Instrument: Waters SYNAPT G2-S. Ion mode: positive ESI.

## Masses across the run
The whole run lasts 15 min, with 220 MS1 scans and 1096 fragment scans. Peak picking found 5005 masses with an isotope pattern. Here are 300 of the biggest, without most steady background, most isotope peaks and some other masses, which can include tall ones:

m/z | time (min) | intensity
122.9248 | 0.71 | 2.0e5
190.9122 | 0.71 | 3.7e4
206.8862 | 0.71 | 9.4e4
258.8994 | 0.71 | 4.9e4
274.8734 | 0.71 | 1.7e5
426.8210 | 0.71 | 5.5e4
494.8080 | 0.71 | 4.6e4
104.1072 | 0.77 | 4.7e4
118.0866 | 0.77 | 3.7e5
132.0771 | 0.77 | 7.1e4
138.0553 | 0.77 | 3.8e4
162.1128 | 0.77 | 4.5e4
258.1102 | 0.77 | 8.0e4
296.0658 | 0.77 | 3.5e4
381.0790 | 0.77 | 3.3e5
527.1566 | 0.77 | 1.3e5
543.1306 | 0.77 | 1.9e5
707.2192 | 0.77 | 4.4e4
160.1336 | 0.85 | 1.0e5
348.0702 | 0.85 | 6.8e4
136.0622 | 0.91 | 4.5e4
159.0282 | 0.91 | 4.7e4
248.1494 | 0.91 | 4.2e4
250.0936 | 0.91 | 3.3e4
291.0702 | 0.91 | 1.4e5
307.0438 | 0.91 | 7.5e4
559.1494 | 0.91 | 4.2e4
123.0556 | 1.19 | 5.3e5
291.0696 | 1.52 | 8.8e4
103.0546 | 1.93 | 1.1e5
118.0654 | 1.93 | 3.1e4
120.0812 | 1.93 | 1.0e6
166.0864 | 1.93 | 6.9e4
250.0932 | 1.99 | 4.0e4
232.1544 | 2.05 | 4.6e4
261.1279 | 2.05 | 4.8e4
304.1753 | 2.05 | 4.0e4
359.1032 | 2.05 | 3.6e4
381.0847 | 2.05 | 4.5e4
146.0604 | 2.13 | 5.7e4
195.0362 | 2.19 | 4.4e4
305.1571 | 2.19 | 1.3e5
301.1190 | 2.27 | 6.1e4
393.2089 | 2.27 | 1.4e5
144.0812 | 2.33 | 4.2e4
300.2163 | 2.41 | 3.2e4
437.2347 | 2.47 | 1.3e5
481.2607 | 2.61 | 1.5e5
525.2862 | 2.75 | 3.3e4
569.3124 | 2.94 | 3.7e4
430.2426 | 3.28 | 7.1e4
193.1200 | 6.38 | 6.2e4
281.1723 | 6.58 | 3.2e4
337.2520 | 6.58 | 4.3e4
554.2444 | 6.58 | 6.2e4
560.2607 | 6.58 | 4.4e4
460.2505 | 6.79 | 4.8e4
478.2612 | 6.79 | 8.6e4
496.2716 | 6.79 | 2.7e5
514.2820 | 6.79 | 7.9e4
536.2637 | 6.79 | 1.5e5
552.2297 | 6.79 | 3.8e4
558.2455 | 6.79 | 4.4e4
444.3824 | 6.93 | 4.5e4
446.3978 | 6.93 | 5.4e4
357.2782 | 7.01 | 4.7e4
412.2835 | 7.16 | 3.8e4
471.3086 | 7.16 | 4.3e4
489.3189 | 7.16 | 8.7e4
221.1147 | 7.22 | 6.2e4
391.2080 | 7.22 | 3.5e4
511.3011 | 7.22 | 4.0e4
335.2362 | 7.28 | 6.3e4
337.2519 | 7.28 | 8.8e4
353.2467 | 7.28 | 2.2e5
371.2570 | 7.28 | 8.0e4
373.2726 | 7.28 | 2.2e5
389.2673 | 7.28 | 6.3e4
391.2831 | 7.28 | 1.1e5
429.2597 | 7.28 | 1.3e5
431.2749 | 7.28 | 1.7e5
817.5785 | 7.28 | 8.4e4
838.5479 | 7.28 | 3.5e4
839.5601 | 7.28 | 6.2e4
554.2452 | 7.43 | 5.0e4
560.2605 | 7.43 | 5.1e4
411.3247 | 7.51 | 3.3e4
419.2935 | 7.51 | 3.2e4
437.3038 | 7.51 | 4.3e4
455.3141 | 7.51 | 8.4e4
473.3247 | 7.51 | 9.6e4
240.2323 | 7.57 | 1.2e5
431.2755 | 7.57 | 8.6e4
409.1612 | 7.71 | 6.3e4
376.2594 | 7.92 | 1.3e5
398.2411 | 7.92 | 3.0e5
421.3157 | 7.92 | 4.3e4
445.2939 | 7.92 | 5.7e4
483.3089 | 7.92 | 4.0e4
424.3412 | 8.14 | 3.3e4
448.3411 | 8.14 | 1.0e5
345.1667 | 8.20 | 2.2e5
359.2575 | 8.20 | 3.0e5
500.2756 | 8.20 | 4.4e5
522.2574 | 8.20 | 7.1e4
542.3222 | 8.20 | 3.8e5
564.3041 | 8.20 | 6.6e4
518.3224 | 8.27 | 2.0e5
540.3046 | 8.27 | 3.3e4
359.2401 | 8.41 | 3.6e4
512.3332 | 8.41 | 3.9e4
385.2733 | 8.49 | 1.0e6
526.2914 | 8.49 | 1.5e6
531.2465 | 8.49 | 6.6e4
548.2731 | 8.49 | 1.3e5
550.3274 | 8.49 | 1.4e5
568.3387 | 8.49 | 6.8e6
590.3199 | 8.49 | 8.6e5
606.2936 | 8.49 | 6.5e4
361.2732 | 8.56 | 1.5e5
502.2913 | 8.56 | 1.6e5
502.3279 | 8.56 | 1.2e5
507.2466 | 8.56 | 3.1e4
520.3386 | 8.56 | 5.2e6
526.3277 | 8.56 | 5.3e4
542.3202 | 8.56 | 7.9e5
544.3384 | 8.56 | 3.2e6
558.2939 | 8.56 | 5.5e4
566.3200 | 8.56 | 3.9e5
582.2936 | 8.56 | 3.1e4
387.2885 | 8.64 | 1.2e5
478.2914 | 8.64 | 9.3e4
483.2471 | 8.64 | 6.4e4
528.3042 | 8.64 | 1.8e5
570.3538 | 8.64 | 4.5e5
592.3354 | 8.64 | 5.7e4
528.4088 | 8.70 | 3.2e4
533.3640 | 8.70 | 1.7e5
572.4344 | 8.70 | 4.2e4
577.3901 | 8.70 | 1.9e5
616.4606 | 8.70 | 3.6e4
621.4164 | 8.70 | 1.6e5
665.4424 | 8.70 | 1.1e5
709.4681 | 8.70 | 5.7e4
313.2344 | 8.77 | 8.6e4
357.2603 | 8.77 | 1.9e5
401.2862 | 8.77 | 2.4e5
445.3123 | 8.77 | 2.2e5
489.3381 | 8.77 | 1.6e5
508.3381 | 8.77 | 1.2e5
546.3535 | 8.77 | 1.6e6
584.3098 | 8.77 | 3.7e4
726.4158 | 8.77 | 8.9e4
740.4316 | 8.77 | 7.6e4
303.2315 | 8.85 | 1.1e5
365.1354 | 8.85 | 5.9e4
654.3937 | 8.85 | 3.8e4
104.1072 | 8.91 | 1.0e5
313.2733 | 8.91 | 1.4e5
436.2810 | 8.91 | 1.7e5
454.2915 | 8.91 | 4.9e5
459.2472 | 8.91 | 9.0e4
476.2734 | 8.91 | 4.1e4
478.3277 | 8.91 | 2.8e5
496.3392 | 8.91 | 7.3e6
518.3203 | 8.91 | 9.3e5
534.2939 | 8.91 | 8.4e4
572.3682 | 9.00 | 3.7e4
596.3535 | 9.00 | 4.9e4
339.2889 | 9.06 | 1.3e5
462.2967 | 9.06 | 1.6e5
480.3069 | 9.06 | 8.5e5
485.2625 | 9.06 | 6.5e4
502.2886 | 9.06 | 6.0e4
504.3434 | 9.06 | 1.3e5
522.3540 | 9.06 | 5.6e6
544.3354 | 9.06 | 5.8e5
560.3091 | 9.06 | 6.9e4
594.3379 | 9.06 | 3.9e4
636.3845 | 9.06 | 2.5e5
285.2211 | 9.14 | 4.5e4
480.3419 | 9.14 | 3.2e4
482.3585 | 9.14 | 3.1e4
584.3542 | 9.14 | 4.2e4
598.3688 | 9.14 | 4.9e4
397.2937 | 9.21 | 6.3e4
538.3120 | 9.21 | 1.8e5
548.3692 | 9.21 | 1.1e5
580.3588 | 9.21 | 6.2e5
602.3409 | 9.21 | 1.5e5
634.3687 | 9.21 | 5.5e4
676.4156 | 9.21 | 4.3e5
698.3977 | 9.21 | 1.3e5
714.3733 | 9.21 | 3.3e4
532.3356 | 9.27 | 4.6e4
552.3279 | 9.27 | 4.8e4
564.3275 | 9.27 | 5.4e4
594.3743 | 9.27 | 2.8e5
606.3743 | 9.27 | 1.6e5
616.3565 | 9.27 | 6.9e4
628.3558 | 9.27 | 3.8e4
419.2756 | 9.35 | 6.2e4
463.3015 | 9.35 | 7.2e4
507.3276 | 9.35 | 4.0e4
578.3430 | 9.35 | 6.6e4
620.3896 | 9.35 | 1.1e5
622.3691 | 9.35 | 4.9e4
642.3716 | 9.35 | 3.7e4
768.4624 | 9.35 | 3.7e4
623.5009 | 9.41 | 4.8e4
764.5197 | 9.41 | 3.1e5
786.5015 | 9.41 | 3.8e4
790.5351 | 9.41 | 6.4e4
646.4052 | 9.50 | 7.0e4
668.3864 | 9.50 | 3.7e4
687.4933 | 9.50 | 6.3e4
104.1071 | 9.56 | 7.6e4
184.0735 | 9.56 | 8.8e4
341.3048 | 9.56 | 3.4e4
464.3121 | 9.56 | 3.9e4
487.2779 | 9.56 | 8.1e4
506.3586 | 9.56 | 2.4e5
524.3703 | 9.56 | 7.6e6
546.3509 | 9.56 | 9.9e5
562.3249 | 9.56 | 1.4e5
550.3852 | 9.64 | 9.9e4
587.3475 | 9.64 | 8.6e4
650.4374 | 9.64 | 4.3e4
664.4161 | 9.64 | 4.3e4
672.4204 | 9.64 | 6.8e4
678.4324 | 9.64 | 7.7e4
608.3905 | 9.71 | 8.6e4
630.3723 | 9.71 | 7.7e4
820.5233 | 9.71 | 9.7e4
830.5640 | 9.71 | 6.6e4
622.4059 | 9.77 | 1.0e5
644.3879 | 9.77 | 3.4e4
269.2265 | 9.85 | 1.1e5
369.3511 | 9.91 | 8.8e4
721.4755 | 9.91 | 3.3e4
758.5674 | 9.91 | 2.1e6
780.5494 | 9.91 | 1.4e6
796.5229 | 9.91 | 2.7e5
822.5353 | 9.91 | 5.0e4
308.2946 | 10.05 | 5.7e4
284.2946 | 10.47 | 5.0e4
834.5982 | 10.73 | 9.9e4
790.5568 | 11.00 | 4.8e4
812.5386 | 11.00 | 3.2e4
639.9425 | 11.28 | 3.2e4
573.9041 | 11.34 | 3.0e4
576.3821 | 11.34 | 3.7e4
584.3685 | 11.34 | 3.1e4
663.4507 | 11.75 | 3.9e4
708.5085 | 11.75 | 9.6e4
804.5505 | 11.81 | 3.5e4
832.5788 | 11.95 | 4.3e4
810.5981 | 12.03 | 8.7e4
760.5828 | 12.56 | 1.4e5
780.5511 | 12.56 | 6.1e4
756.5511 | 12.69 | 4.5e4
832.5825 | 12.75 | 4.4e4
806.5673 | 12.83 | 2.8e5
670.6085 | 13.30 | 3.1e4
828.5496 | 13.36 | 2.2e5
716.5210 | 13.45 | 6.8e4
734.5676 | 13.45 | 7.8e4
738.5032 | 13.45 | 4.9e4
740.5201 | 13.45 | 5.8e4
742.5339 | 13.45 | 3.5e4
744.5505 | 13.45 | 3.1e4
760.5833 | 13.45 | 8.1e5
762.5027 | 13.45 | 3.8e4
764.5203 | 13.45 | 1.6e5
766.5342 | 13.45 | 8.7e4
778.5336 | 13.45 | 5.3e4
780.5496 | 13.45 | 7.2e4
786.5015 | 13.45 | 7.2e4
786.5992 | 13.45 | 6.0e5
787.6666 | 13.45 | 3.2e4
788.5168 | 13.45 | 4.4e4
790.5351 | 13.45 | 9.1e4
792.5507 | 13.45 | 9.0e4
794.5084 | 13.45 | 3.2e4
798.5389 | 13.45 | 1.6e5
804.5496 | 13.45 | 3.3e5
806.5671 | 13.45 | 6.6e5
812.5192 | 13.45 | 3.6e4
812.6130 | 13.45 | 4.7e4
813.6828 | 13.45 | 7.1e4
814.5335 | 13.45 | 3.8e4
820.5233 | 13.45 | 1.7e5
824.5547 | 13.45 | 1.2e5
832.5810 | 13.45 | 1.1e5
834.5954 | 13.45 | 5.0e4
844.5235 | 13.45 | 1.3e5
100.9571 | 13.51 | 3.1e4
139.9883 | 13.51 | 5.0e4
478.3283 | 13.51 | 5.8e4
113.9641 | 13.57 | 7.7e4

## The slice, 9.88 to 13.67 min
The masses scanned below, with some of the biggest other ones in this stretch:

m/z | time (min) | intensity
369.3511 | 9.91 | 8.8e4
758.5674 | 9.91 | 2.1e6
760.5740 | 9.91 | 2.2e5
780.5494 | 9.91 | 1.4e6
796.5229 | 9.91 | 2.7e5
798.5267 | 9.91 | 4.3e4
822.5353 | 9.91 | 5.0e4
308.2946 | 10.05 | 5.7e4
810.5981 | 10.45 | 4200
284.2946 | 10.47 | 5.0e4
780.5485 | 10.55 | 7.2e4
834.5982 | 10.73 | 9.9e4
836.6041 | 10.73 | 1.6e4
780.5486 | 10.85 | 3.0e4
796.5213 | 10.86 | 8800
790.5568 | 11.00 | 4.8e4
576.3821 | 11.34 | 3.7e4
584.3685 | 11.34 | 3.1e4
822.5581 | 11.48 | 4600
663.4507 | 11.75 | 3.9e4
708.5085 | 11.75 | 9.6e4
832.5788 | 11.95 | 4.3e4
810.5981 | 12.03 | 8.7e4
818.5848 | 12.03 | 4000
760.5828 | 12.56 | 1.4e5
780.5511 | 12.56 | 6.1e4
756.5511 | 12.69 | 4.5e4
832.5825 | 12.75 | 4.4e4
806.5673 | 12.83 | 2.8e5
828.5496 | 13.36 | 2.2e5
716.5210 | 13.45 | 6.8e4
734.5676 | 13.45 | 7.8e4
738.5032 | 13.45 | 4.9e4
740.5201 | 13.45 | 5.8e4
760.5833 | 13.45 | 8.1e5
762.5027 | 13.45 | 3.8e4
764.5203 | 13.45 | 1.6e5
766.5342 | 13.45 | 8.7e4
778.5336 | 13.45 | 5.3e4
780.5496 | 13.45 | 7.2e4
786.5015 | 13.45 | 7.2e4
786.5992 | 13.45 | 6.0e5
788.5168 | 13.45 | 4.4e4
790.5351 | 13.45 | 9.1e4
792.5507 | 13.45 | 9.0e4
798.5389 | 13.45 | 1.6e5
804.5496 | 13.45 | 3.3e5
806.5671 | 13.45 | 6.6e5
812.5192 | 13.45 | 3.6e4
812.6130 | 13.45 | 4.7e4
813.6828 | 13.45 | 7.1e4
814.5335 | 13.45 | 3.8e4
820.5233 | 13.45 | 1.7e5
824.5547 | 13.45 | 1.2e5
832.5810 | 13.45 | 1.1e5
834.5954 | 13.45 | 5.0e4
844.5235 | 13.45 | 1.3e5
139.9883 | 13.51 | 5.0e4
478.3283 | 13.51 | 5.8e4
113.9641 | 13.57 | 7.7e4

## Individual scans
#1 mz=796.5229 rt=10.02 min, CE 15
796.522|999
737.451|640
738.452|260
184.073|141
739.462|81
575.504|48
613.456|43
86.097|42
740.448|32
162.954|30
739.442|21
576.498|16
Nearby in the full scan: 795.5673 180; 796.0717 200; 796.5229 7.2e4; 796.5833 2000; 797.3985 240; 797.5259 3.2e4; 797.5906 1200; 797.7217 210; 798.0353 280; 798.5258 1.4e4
Tentatively the lipid PC 34:2 (C42H80NO8P, [M+K]+). Another ion of the same compound would help confirm this. Estimated probability 0.50.
Peaks:
- 86.097 C5H12N+
- 575.504 C37H67O4+
- 737.451 C39H71KO8P+ (C3H9N lost)
- 796.522 precursor

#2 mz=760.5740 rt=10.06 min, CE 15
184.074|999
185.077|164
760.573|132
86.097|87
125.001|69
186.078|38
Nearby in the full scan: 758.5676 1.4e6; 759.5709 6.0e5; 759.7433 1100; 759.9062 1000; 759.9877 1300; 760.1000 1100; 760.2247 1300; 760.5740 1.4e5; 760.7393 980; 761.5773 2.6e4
Tentatively the lipid PC 34:2 (C42H80NO8P, [M+H]+). What was isolated is the M+2 isotope of that ion. Estimated probability 0.50.

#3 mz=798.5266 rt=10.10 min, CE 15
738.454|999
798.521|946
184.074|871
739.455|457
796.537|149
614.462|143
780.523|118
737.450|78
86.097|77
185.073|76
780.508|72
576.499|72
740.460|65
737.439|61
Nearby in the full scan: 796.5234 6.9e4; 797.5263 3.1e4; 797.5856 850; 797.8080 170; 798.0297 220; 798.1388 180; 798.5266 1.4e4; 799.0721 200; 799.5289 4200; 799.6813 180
Mass differences fit H2O to 780.523.

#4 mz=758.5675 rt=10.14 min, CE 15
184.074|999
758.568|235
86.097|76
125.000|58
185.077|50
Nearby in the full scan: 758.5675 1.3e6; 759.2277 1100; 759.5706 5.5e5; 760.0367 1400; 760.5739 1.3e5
Elutes with scan 1, and the two masses fit one molecule, C42H80NO8P, as [M+K]+ there and [M+H]+ here. Tentatively the lipid PC 34:2 (C42H80NO8P, [M+H]+). Estimated probability 0.54.
Peaks:
- 86.097 C5H12N+
- 125.000 C2H6O4P+
- 184.074 C5H15NO4P+
- 758.568 precursor

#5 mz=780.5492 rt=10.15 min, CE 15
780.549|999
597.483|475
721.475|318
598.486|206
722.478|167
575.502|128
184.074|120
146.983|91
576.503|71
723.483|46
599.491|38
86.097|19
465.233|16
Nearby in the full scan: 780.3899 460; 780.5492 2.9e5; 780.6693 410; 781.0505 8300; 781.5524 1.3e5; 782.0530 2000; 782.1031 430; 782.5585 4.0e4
Comes out with scan 1, and the two masses fit one molecule, C42H80NO8P, as [M+K]+ there and [M+Na]+ here. Tentatively the lipid PC 34:2 (C42H80NO8P, [M+Na]+). Estimated probability 0.60.
Peaks:
- 146.983 C2H5NaO4P+
- 722.478 C38H70NNaO8P+ (C4H10 lost)
- 780.549 precursor

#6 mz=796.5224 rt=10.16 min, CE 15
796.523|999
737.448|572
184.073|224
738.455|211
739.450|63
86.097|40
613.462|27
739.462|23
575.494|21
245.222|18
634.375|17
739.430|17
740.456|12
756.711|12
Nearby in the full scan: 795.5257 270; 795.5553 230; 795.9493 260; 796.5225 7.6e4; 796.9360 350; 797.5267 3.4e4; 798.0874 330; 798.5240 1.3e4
Composition C42H80KNO8P+; not identified further. Another ion of the same compound would help confirm this.

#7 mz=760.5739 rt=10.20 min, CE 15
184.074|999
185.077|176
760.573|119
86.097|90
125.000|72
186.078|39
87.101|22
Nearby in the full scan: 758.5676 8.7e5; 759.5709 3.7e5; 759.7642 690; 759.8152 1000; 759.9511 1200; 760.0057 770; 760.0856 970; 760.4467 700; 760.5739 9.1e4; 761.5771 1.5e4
Tentatively the lipid PC 34:2 (C42H80NO8P, [M+H]+). What was isolated is the M+2 isotope of that ion. Estimated probability 0.50.

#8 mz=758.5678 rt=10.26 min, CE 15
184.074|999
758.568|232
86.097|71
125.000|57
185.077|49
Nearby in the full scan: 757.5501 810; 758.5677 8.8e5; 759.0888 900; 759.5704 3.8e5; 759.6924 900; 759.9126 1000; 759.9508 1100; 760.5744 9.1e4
This mass peaks at the same time as that of scan 1, and the two masses fit one molecule, C42H80NO8P, as [M+K]+ there and [M+H]+ here. Tentatively the lipid PC 34:2 (C42H80NO8P, [M+H]+). Estimated probability 0.54.
Peaks:
- 86.097 C5H12N+
- 125.000 C2H6O4P+
- 184.074 C5H15NO4P+
- 758.568 precursor

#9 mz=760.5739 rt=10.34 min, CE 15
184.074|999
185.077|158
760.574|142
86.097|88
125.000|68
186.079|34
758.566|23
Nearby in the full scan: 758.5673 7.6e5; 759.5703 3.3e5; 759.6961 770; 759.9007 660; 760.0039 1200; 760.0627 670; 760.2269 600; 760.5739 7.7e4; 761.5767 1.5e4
Tentatively the lipid PC 34:2 (C42H80NO8P, [M+H]+). What was isolated is the M+2 isotope of that ion. Estimated probability 0.50.

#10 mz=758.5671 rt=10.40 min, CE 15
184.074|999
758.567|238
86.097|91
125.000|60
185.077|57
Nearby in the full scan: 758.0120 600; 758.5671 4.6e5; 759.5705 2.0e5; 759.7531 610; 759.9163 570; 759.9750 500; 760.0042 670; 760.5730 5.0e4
This mass peaks at the same time as that of scan 1, and together they fit one molecule, C42H80NO8P, as [M+K]+ there and [M+H]+ here. Tentatively the lipid PC 34:2 (C42H80NO8P, [M+H]+). Estimated probability 0.54.
Peaks:
- 86.097 C5H12N+
- 125.000 C2H6O4P+
- 184.074 C5H15NO4P+
- 758.567 precursor

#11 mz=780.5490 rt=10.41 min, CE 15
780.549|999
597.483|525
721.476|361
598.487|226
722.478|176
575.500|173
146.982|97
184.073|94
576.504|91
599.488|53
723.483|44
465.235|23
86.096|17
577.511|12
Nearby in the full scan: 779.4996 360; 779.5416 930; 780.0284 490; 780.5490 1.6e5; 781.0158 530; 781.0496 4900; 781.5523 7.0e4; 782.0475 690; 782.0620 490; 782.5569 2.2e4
This mass peaks at the same time as that of scan 1, and together they fit one molecule, C42H80NO8P, as [M+K]+ there and [M+Na]+ here. Tentatively the lipid PC 34:2 (C42H80NO8P, [M+Na]+). Estimated probability 0.60.
Peaks:
- 146.982 C2H5NaO4P+
- 721.476 C39H71NaO8P+ (C3H9N lost)
- 780.549 precursor

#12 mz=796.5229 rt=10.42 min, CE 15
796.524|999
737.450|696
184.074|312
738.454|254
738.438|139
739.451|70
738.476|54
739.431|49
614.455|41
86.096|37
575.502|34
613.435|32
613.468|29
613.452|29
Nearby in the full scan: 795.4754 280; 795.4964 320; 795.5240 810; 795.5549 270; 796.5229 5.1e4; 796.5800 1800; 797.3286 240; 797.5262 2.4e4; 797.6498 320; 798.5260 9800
Probably PC 34:2, C42H80NO8P, as [M+K]+. Another ion of the same compound would help confirm this. Estimated probability 0.84.
Peaks:
- 86.096 C5H12N+
- 575.502 C37H67O4+
- 613.435 C33H67KO5P+ (C9H13NO3 lost)
- 737.450 C39H71KO8P+ (C3H9N lost)
- 796.524 precursor

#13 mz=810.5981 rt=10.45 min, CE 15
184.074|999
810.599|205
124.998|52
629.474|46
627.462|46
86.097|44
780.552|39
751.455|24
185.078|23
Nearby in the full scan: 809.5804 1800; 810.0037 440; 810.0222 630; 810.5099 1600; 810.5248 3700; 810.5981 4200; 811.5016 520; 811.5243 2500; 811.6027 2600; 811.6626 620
Likely formula C46H84NO8P ([M+H]+, ion C46H85NO8P+). Estimated probability 0.90. The spectrum may be mixed.
Peaks:
- 86.097 C5H12N+
- 184.074 C5H15NO4P+
- 810.599 precursor

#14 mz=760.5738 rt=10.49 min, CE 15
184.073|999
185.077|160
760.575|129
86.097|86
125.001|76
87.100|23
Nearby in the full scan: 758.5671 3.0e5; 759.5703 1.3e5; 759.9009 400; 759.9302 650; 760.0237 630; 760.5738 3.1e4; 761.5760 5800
Probably PC 34:2, C42H80NO8P, as [M+H]+. What was isolated is the M+2 isotope of that ion. Estimated probability 0.85.

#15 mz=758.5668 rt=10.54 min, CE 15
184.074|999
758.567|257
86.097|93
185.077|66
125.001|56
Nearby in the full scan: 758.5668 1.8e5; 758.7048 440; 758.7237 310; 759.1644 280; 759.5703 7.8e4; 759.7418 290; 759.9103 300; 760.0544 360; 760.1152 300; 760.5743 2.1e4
Appears at about the same time as scan 12, and together they fit one molecule, C42H80NO8P, as [M+K]+ there and [M+H]+ here. Tentatively the lipid PC 34:2 (C42H80NO8P, [M+H]+). Estimated probability 0.54.
Peaks:
- 86.097 C5H12N+
- 125.001 C2H6O4P+
- 184.074 C5H15NO4P+
- 758.567 precursor

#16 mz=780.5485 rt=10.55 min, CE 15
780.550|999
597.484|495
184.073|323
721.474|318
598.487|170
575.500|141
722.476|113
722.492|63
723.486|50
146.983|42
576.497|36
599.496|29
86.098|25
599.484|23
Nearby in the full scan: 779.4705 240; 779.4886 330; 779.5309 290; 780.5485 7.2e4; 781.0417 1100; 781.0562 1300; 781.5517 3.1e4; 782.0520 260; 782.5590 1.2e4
Tentatively the lipid PC 34:2 (C42H80NO8P, [M+Na]+). Estimated probability 0.58.
Peaks:
- 86.098 C5H12N+
- 575.500 C35H68NaO4+
- 723.486 C38H71NNaO8P+•
- 780.550 precursor

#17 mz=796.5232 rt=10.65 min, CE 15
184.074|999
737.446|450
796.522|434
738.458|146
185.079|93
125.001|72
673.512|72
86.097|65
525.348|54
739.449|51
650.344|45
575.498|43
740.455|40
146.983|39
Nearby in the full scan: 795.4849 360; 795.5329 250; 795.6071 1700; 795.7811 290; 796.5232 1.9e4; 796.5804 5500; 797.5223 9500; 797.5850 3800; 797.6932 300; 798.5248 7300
Ion formula probably C42H80KNO8P+. Estimated probability 0.50.
Peaks:
- 86.097 C5H12N+
- 525.348 C28H55KO4P+
- 673.512 C40H75KO3P+ (C2H5NO5 lost)
- 738.458 C39H72KO8P+•
- 796.522 precursor

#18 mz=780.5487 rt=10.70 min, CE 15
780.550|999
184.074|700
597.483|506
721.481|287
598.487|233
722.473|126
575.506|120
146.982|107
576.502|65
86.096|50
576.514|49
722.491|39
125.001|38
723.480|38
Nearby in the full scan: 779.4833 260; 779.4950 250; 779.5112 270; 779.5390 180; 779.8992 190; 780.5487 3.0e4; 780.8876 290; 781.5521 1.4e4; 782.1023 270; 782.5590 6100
Ion formula probably C42H80NNaO8P+. Estimated probability 0.62.
Peaks:
- 86.096 C5H12N+
- 146.982 C2H5NaO4P+
- 721.481 C39H71NaO8P+ (C3H9N lost)
- 722.473 C38H70NNaO8P+ (C4H10 lost)
- 780.550 precursor

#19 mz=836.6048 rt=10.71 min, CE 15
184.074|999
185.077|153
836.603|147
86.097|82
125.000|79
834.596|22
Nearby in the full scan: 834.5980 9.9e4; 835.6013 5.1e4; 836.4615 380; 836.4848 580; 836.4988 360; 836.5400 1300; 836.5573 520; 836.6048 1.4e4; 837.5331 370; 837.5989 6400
Probably PC 40:6, C48H84NO8P, as [M+H]+. What was isolated is the M+2 isotope of that ion. Estimated probability 0.88.

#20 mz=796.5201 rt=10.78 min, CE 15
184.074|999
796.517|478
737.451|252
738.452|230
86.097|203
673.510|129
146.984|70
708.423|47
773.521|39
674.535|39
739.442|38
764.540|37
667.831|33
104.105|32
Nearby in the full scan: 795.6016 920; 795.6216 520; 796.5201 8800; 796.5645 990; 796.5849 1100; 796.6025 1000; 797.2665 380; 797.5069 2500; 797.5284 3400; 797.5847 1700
Probably PC 34:2, C42H80NO8P, as [M+K]+. Another ion of the same compound would help confirm this. Estimated probability 0.77.
Peaks:
- 86.097 C5H12N+
- 673.510 C40H75KO3P+ (C2H5NO5 lost)
- 737.451 C39H71KO8P+ (C3H9N lost)
- 738.452 C38H70KNO8P+ (C4H10 lost)

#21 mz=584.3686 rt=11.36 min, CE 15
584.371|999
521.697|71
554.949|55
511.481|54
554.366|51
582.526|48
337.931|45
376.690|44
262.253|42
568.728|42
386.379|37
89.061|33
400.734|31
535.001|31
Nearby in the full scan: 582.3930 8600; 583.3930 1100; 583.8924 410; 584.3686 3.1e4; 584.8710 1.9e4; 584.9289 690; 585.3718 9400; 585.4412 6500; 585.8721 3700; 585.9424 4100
Unknown.

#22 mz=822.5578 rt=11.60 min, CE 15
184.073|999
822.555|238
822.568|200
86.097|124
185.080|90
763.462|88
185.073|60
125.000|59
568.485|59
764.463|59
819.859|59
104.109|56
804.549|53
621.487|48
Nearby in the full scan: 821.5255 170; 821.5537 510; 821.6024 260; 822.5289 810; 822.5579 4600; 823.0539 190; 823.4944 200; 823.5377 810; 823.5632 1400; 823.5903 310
Ion formula probably C46H81NO9P+. Estimated probability 0.60.
Peaks:
- 86.097 C5H12N+
- 125.000 C2H6O4P+
- 184.073 C5H15NO4P+
- 568.485 C34H67NO3P+
- 822.568 precursor

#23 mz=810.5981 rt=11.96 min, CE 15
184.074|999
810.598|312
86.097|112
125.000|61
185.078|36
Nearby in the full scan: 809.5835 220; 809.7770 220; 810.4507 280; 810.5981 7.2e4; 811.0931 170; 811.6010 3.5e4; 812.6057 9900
Fragments are those of a phosphatidylcholine. Mass fits PC 38:4, C46H84NO8P, as [M+H]+.
Peaks:
- 86.097 C5H12N+
- 125.000 C2H6O4P+
- 184.074 C5H15NO4P+
- 810.598 precursor

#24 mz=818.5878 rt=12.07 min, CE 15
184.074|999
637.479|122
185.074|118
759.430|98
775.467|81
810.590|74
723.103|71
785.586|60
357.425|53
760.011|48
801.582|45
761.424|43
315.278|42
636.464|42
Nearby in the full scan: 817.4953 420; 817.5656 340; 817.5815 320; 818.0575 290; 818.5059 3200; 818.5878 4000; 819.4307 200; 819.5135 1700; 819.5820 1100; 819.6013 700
Composition C44H85NO10P+; not identified further. Estimated probability 0.96. The spectrum may be mixed.
Peaks:
- 184.074 C5H15NO4P+
- 636.464 C33H67NO8P+ (C11H18O2 lost)
- 637.479 C34H70O8P+ (C10H15NO2 lost)

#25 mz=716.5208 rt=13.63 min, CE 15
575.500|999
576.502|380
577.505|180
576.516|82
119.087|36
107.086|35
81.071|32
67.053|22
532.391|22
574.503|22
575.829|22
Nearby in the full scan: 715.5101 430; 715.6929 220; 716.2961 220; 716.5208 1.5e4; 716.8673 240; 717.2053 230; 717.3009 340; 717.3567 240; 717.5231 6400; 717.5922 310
Level 3: PE 34:2 | C39H74NO8P | [M+H]+.
Peaks:
- 576.516 C33H71NO4P+ (C6H4O4 lost)

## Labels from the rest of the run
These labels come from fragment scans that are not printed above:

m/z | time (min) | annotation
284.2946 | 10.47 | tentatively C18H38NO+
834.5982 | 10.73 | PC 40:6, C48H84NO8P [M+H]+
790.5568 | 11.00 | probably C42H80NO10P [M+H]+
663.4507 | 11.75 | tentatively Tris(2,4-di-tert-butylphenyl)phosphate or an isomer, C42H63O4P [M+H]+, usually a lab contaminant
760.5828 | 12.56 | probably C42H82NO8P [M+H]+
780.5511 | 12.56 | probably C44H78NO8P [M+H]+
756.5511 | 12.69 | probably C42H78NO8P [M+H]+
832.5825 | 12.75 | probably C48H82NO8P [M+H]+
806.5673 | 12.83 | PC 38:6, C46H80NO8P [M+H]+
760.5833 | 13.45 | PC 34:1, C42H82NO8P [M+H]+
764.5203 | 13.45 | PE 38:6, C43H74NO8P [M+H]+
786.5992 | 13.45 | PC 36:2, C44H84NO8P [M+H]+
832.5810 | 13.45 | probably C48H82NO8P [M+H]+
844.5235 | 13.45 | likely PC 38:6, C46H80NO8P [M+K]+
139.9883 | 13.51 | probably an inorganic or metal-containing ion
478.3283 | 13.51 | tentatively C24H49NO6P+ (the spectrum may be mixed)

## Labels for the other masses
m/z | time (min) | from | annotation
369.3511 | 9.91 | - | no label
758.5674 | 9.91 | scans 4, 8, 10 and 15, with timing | probably [M+H]+ of the molecule that gives 796.5229 (likely PC 34:2)
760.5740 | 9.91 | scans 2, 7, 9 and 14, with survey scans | probably an isotope peak of 758.5674
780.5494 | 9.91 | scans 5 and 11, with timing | probably [M+Na]+ of the molecule that gives 796.5229 (likely PC 34:2)
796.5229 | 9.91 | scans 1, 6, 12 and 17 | likely PC 34:2, C42H80NO8P [M+K]+
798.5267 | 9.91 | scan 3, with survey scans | probably an isotope peak of 796.5229
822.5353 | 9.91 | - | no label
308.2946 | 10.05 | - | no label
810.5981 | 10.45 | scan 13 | probably C46H84NO8P [M+H]+ (the spectrum may be mixed)
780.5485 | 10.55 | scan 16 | tentatively PC 34:2, C42H80NO8P [M+Na]+
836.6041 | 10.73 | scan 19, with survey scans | probably an isotope peak of 834.5982
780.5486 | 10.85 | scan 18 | tentatively C42H80NNaO8P+
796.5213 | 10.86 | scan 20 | likely PC 34:2, C42H80NO8P [M+K]+
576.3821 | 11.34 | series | probably an ethoxylated polymer, in a series 44.026 Da apart in neutral mass
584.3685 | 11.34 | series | probably an ethoxylated polymer, in a series 44.026 Da apart in neutral mass
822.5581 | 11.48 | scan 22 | tentatively C46H81NO9P+
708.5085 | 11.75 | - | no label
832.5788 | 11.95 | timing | probably [M+Na]+ of the molecule that gives 810.5981 (PC 38:4)
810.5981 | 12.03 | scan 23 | PC 38:4, C46H84NO8P [M+H]+
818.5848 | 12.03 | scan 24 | C44H85NO10P+ (the spectrum may be mixed)
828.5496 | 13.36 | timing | probably [M+Na]+ of the molecule that gives 844.5235 (likely PC 38:6)
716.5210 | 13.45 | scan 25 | PE 34:2, C39H74NO8P [M+H]+
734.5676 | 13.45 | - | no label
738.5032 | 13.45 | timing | probably [M+Na]+ of the molecule that gives 716.5210 (PE 34:2)
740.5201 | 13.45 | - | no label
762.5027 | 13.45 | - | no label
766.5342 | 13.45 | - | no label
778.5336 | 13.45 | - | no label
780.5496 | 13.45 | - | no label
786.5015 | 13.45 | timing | probably [M+Na]+ of the molecule that gives 764.5203 (PE 38:6)
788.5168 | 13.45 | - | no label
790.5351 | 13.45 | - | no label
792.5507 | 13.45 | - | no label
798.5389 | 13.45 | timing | probably [M+K]+ of the molecule that gives 760.5833 (PC 34:1)
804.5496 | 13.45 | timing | probably [M+2Na-H]+ of the molecule that gives 760.5833 (PC 34:1)
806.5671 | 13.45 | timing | probably [M+H]+ of the molecule that gives 844.5235 (likely PC 38:6)
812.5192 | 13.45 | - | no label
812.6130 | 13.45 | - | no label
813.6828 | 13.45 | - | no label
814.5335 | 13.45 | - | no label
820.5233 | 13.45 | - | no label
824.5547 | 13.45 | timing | probably [M+K]+ of the molecule that gives 786.5992 (PC 36:2)
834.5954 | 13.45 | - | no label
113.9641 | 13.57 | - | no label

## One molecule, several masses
- At 9.91 min, 3 masses probably come from one molecule, likely PC 34:2 (C42H80NO8P): 796.5229 [M+K]+, 758.5674 [M+H]+ and 780.5494 [M+Na]+.
- At 12.03 min, 2 masses probably come from one molecule, PC 38:4 (C46H84NO8P): 810.5981 [M+H]+ and 832.5788 [M+Na]+.
- At 13.45 min, 2 masses probably come from one molecule, PE 34:2 (C39H74NO8P): 716.5210 [M+H]+ and 738.5032 [M+Na]+.
- At 13.45 min, 3 masses probably come from one molecule, PC 34:1 (C42H82NO8P): 760.5833 [M+H]+, 798.5389 [M+K]+ and 804.5496 [M+2Na-H]+.
- At 13.45 min, 2 masses probably come from one molecule, PC 36:2 (C44H84NO8P): 786.5992 [M+H]+ and 824.5547 [M+K]+.
- At 13.45 min, 2 masses probably come from one molecule, PE 38:6 (C43H74NO8P): 764.5203 [M+H]+ and 786.5015 [M+Na]+.
- At 13.45 min, 3 masses probably come from one molecule, likely PC 38:6 (C46H80NO8P): 844.5235 [M+K]+, 806.5671 [M+H]+ and 828.5496 [M+Na]+.